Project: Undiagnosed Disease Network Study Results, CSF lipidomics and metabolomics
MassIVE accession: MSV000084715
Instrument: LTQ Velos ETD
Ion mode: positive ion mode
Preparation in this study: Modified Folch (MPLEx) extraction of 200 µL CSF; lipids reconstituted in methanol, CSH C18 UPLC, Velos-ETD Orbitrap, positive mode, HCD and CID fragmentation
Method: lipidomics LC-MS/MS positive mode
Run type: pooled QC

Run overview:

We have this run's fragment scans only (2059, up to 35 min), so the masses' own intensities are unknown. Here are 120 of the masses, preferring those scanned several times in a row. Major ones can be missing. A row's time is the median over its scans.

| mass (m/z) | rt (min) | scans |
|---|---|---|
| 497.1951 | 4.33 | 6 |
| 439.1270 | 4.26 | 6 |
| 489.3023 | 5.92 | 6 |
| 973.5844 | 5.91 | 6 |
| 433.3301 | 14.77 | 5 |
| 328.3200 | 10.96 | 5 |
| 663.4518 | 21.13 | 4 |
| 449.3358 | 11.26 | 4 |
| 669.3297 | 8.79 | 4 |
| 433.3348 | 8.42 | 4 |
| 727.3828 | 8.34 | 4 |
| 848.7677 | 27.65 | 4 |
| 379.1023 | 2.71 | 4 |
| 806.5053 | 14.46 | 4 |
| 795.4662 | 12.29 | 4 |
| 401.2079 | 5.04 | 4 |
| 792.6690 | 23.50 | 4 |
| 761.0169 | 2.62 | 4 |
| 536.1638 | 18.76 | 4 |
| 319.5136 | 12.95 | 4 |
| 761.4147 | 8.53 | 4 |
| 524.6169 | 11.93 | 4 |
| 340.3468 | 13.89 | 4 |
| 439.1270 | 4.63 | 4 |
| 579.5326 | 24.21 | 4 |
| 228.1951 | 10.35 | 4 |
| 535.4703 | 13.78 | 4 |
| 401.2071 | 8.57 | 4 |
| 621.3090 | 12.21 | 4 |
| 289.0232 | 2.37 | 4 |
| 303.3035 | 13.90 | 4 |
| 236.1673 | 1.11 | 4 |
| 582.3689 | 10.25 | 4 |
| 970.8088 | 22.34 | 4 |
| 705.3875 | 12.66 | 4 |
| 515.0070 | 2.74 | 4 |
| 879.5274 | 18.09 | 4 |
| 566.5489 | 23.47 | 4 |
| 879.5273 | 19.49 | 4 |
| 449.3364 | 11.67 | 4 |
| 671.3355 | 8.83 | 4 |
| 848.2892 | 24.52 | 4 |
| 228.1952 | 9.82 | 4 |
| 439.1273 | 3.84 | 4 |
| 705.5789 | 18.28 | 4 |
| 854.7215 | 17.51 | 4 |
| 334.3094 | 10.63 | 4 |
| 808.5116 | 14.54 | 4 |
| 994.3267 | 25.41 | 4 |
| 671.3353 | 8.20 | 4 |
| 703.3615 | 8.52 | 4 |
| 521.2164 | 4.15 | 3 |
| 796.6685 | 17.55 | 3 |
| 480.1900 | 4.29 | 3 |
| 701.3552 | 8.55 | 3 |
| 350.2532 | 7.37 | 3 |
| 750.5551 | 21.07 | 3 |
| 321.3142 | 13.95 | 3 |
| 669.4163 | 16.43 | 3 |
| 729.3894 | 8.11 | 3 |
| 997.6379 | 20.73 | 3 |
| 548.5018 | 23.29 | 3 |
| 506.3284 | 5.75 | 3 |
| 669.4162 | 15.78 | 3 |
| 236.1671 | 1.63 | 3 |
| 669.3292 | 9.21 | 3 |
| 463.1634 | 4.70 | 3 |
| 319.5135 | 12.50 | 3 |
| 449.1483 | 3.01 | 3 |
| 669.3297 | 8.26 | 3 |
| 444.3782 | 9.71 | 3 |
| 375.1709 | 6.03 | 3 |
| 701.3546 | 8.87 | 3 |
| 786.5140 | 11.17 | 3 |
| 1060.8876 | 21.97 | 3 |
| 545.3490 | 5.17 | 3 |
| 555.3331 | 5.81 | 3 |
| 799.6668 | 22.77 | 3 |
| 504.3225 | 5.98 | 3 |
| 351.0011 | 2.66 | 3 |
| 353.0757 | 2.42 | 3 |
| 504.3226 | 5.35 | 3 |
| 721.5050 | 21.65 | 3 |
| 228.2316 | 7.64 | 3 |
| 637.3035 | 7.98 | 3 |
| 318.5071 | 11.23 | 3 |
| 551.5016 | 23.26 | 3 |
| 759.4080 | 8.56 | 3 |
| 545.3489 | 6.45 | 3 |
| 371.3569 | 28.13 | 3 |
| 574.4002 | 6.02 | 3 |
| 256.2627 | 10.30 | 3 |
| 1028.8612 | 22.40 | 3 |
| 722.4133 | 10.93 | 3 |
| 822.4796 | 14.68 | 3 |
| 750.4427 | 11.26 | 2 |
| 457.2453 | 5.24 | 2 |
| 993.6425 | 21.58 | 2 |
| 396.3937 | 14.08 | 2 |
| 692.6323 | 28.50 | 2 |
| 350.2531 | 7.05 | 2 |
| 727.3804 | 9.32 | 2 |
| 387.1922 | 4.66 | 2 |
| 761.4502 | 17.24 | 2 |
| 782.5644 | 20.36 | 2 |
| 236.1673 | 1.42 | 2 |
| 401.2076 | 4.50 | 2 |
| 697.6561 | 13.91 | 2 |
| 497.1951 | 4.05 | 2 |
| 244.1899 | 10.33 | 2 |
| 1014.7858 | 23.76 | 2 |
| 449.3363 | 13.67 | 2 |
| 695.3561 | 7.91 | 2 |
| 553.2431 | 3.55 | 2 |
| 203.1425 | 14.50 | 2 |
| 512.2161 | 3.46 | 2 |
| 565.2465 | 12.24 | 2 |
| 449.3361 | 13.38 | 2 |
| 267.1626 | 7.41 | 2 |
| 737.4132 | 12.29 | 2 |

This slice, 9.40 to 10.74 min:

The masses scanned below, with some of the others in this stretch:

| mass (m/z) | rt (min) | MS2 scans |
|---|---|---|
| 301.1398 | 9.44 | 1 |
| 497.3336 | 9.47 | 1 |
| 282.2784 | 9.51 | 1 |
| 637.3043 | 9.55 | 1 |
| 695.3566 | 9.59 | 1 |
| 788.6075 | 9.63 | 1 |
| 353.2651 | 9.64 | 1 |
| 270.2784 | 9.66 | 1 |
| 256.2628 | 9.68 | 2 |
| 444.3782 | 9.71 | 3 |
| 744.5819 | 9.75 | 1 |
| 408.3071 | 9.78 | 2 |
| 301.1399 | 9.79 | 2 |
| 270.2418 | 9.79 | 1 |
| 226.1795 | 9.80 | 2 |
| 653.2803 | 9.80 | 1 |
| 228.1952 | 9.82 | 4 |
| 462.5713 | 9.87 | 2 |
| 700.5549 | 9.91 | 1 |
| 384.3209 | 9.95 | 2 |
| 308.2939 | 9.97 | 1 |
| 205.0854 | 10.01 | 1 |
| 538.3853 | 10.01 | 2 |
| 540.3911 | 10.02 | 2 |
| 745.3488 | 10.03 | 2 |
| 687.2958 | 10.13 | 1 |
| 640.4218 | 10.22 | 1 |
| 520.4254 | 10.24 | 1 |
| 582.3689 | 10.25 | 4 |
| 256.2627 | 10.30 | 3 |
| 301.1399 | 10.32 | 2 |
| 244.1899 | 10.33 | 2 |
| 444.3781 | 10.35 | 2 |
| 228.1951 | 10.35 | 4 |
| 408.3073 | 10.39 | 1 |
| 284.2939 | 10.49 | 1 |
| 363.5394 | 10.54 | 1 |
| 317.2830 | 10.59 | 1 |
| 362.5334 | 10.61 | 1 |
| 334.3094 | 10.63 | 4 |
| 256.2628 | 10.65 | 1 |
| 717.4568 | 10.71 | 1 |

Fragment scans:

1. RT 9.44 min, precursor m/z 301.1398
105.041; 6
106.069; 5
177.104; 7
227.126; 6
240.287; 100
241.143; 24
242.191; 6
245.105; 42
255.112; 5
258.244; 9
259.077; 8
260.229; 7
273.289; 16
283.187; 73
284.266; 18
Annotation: Composition C16H22NaO4+; not identified further. This ion alone may not settle the call.

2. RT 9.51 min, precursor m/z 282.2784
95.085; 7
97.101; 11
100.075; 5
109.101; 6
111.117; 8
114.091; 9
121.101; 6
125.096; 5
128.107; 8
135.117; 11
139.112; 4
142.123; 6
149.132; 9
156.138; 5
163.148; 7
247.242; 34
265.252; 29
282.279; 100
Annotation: A weak lead: FA 18:1 amide, C18H35NO, [M+H]+.
Assigned peaks: m/z 95.085 C7H11+ loss of C11H25NO; m/z 97.101 C7H13+ loss of C11H23NO; m/z 100.075 C5H10NO+ loss of C13H26; m/z 109.101 C8H13+ loss of C10H23NO; m/z 111.117 C8H15+ loss of C10H21NO; m/z 114.091 C6H12NO+ loss of C12H24; m/z 121.101 C9H13+; m/z 125.096 C8H13O+ loss of C10H23N; m/z 128.107 C7H14NO+ loss of C11H22; m/z 135.117 C10H15+; m/z 139.112 C9H15O+ loss of C9H21N; m/z 142.123 C8H16NO+ loss of C10H20; m/z 149.132 C11H17+; m/z 156.138 C9H18NO+ loss of C9H18; m/z 247.242 C18H31+ loss of H2O + NH3; m/z 265.252 C18H33O+ loss of NH3; m/z 282.279 precursor

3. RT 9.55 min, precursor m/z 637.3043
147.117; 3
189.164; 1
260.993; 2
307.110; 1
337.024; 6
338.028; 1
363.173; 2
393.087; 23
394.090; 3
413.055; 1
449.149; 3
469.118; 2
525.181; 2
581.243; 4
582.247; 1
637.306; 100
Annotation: Mass differences fit C4H8 to 581.243. By mass alone: 147.117 C11H15+.

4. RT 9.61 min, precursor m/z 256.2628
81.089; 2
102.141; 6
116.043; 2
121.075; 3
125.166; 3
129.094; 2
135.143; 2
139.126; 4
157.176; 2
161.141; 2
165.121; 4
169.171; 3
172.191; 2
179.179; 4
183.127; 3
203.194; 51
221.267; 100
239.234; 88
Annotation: Tentative composition C16H34NO+.

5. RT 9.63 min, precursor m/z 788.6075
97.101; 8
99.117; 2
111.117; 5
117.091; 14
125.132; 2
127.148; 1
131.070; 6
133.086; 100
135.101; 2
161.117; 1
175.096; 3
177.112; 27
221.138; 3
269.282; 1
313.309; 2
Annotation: [M+NH4]+ of C40H82O13; a weak lead is CCCCCCCCCCCCCCCCOCCOCCOCCOCCOCCOCCOCCOCCOCCOCCOCCOCCO or something close to it. Likely class: Organooxygen compounds.
Assigned peaks: m/z 97.101 C7H13+; m/z 111.117 C8H15+; m/z 117.091 C6H13O2+; m/z 131.070 C6H11O3+; m/z 133.086 C6H13O3+; m/z 177.112 C8H17O4+

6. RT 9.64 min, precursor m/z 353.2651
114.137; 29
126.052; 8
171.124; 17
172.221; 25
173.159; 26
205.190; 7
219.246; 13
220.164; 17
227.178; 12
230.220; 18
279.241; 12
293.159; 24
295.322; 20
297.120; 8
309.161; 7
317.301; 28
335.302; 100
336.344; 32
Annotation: Tentative composition C19H38NaO4+. This ion alone may not settle the call.

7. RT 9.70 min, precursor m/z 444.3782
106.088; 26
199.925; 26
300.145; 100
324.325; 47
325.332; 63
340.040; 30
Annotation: Tentative composition C24H50N3O4+. A better scan would help confirm this.

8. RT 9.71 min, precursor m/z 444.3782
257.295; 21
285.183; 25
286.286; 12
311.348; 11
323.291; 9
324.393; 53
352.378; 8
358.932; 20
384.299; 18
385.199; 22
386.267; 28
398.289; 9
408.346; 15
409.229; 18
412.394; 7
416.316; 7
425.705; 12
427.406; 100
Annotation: Tentative composition C24H50N3O4+. A better scan would help confirm this.

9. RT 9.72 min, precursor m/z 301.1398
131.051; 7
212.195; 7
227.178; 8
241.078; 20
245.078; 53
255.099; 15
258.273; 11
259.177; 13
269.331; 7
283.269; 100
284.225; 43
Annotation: Tentative composition C16H22NaO4+.

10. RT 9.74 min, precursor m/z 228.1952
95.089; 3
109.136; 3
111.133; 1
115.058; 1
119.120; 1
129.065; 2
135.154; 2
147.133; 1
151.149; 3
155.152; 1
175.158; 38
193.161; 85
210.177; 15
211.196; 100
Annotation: Tentative composition C13H26NO2+.

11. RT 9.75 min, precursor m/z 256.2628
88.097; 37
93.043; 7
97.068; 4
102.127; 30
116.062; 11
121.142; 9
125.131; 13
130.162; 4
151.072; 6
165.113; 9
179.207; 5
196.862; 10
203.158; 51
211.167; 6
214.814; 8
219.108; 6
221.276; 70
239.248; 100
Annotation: Tentative composition C16H34NO+. Much of the strong signal is not assigned to this ion.

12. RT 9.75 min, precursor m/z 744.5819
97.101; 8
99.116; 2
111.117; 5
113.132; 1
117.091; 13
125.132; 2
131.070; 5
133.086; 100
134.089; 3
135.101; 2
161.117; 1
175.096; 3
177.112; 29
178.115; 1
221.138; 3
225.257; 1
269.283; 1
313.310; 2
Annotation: [M+NH4]+ of C38H78O12; a weak lead is CCCCCCCCCCCCCCCCOCCOCCOCCOCCOCCOCCOCCOCCOCCOCCOCCO or something close to it. Likely class: Organooxygen compounds.
Assigned peaks: m/z 97.101 C7H13+; m/z 111.117 C8H15+; m/z 117.091 C6H13O2+; m/z 131.070 C6H11O3+; m/z 133.086 C6H13O3+; m/z 177.112 C8H17O4+

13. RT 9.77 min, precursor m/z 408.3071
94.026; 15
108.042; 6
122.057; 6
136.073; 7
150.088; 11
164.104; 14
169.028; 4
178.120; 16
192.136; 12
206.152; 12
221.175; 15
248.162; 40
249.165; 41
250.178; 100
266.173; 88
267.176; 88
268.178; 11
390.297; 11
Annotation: Tentative composition C22H43NNaO4+. This ion alone may not settle the call.
Assigned peaks: m/z 94.026 C3H5NNaO+; m/z 108.042 C4H7NNaO+; m/z 122.057 C5H9NNaO+; m/z 136.073 C6H11NNaO+; m/z 150.088 C7H13NNaO+; m/z 164.104 C8H15NNaO+; m/z 178.120 C9H17NNaO+; m/z 192.136 C10H19NNaO+; m/z 206.152 C11H21NNaO+; m/z 221.175 C11H25O4+ loss of C11H18NNa; m/z 248.162 C13H23NNaO2+ loss of C9H20O2; m/z 250.178 C13H25NNaO2+ loss of C9H18O2; m/z 266.173 C13H25NNaO3+ loss of C9H18O; m/z 390.297 C22H41NNaO3+ loss of H2O

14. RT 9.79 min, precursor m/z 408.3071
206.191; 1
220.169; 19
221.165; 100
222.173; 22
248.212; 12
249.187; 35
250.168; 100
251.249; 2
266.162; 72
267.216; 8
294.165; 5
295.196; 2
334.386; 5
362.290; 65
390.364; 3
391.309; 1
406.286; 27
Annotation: Tentative composition C22H43NNaO4+. This ion alone may not settle the call. Much of the strong signal is not assigned to this ion.

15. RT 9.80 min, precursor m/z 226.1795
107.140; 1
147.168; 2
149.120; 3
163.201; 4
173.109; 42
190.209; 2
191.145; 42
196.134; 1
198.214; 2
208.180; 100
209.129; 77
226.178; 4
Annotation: Composition C13H24NO2+; not identified further. A better scan would help confirm this. Much of the strong signal is not assigned to this ion.

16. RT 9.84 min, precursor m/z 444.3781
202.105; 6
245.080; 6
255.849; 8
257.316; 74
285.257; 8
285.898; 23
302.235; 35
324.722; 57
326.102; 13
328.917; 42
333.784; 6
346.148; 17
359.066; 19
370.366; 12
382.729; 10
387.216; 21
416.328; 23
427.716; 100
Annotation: Tentative composition C24H50N3O4+. A better scan would help confirm this. Much of the strong signal is not assigned to this ion.

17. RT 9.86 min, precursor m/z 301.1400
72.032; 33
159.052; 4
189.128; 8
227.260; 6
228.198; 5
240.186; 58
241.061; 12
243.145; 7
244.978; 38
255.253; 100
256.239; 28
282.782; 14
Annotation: Tentative composition C16H22NaO4+. A better scan would help confirm this.

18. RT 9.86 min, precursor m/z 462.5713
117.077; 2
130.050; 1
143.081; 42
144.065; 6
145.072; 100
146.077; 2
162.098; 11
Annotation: By mass alone: 144.065 C6H10NO3+, 143.081 C6H11N2O2+.

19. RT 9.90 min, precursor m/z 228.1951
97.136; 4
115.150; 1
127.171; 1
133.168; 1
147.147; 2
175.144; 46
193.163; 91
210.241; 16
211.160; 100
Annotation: Tentative composition C13H26NO2+. A better scan would help confirm this. Much of the strong signal is not assigned to this ion.

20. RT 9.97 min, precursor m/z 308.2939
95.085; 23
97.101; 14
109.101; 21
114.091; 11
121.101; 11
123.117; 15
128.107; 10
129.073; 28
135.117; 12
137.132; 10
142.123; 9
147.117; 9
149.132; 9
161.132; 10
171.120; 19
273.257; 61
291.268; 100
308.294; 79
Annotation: Probably FA 20:2 amide, C20H37NO, as [M+H]+.
Assigned peaks: m/z 95.085 C7H11+; m/z 97.101 C7H13+; m/z 109.101 C8H13+ loss of C12H25NO; m/z 114.091 C6H12NO+ loss of C14H26; m/z 121.101 C9H13+ loss of C11H25NO; m/z 123.117 C9H15+ loss of C11H23NO; m/z 128.107 C7H14NO+ loss of C13H24; m/z 135.117 C10H15+ loss of C10H23NO; m/z 137.132 C10H17+ loss of C10H21NO; m/z 142.123 C8H16NO+ loss of C12H22; m/z 147.117 C11H15+; m/z 149.132 C11H17+ loss of C9H21NO; m/z 161.132 C12H17+; m/z 273.257 C20H33+ loss of H2O + NH3; m/z 291.268 C20H35O+ loss of NH3; m/z 308.294 precursor

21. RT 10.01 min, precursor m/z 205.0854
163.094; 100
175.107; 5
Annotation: Tentative composition C12H13O3+. A better scan would help confirm this. Much of the strong signal is not assigned to this ion.

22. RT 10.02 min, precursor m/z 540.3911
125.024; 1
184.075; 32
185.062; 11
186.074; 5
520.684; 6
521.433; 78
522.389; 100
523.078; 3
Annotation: Tentative composition C27H57NO7P+. What was isolated is the M+2 isotope of that ion.

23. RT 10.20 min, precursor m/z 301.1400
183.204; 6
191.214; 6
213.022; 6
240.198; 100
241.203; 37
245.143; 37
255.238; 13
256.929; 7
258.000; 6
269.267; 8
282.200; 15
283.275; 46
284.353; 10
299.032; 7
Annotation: Composition C16H22NaO4+; not identified further. This ion alone may not settle the call.

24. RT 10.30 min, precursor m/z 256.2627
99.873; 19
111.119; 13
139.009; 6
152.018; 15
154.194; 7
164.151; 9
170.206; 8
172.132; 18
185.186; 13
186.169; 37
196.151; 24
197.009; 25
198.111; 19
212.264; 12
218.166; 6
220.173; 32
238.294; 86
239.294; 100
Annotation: Tentative composition C16H34NO+. A better scan would help confirm this.

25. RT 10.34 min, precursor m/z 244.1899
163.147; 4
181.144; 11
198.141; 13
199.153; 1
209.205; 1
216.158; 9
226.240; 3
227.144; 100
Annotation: Composition C13H26NO3+; not identified further. A better scan would help confirm this. Much of the strong signal is not assigned to this ion.

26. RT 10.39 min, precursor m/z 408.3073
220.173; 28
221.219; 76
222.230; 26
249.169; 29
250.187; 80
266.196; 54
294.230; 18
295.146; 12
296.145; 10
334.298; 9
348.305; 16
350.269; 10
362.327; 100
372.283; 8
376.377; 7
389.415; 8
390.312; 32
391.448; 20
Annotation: Tentative composition C22H43NNaO4+. A better scan would help confirm this. Much of the strong signal is not assigned to this ion.

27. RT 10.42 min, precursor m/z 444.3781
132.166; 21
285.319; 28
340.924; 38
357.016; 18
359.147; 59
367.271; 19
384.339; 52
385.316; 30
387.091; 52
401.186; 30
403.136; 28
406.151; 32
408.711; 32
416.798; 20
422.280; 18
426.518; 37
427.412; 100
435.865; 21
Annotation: Likely siloxane background ion. A better scan would help confirm this.

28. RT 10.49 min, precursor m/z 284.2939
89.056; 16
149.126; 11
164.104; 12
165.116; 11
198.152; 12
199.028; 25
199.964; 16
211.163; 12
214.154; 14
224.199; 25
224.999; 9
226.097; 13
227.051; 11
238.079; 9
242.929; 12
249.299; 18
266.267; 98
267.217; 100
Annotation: Tentative composition C18H38NO+.

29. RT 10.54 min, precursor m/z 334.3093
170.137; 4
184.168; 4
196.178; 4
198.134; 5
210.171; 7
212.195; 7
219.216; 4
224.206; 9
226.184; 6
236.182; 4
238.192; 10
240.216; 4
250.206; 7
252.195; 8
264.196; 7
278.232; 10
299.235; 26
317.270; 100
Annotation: Tentative composition C22H40NO+.

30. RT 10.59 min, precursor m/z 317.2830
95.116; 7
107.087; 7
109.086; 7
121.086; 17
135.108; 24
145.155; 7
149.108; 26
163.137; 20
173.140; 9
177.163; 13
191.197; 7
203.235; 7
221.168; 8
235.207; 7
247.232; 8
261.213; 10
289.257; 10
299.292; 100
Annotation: Composition C22H37O+; not identified further. A better scan would help confirm this. Much of the strong signal is not assigned to this ion.

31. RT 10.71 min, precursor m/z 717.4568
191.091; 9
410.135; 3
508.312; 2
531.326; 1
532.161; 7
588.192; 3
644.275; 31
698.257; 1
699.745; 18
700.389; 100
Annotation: Tentative composition C42H61N4O6+. A better scan would help confirm this. Much of the strong signal is not assigned to this ion.

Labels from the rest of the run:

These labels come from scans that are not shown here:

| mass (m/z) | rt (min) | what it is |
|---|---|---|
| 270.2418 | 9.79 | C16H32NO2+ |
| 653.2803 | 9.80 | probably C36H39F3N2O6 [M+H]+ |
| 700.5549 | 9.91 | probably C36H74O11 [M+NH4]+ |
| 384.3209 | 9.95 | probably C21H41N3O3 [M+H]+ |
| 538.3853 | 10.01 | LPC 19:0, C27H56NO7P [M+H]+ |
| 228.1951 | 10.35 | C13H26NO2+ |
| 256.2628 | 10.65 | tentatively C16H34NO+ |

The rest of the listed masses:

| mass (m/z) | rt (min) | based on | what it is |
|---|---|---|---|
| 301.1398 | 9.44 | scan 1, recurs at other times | probably C16H22NaO4+ (perhaps background, or a peak's tail) |
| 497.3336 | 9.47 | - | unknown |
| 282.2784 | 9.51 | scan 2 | tentatively FA 18:1 amide, C18H35NO [M+H]+, usually a lab contaminant |
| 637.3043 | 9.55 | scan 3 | unknown |
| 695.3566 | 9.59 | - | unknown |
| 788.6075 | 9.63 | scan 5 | tentatively CCCCCCCCCCCCCCCCOCCOCCOCCOCCOCCOCCOCCOCCOCCOCCOCCOCCO or an isomer, C40H82O13 [M+NH4]+, usually a lab contaminant |
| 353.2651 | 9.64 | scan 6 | tentatively C19H38NaO4+ |
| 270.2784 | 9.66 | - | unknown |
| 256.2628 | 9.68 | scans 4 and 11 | tentatively C16H34NO+ |
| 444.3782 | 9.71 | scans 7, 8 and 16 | tentatively C24H50N3O4+ |
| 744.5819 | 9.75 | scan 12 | tentatively CCCCCCCCCCCCCCCCOCCOCCOCCOCCOCCOCCOCCOCCOCCOCCOCCO or an isomer, C38H78O12 [M+NH4]+, usually a lab contaminant |
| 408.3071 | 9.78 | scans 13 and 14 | tentatively C22H43NNaO4+ |
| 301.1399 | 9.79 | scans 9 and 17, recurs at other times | tentatively C16H22NaO4+ (perhaps background, or a peak's tail) |
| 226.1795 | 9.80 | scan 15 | probably C13H24NO2+ (the spectrum may be mixed) |
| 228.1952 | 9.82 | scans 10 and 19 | tentatively C13H26NO2+ |
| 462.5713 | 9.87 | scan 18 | unknown |
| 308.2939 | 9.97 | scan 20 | likely FA 20:2 amide, C20H37NO [M+H]+ |
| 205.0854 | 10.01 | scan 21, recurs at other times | tentatively C12H13O3+ (the spectrum may be mixed) (perhaps background, or a peak's tail) |
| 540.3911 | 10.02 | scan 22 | perhaps an isotope peak of C27H57NO7P+ |
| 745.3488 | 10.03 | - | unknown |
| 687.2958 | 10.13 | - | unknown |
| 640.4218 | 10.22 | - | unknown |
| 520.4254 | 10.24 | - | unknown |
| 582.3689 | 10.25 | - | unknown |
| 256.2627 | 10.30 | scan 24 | tentatively C16H34NO+ |
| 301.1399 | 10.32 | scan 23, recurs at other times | probably C16H22NaO4+ (perhaps background, or a peak's tail) |
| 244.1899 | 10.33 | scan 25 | probably C13H26NO3+ (the spectrum may be mixed) |
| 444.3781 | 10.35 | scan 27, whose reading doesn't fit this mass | unknown |
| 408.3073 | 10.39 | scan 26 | tentatively C22H43NNaO4+ (the spectrum may be mixed) |
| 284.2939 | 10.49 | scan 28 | tentatively C18H38NO+ |
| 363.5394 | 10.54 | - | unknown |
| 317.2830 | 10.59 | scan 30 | probably C22H37O+ (the spectrum may be mixed) |
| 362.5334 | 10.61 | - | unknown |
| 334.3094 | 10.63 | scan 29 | tentatively C22H40NO+ |
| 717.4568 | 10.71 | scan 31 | tentatively C42H61N4O6+ (the spectrum may be mixed) |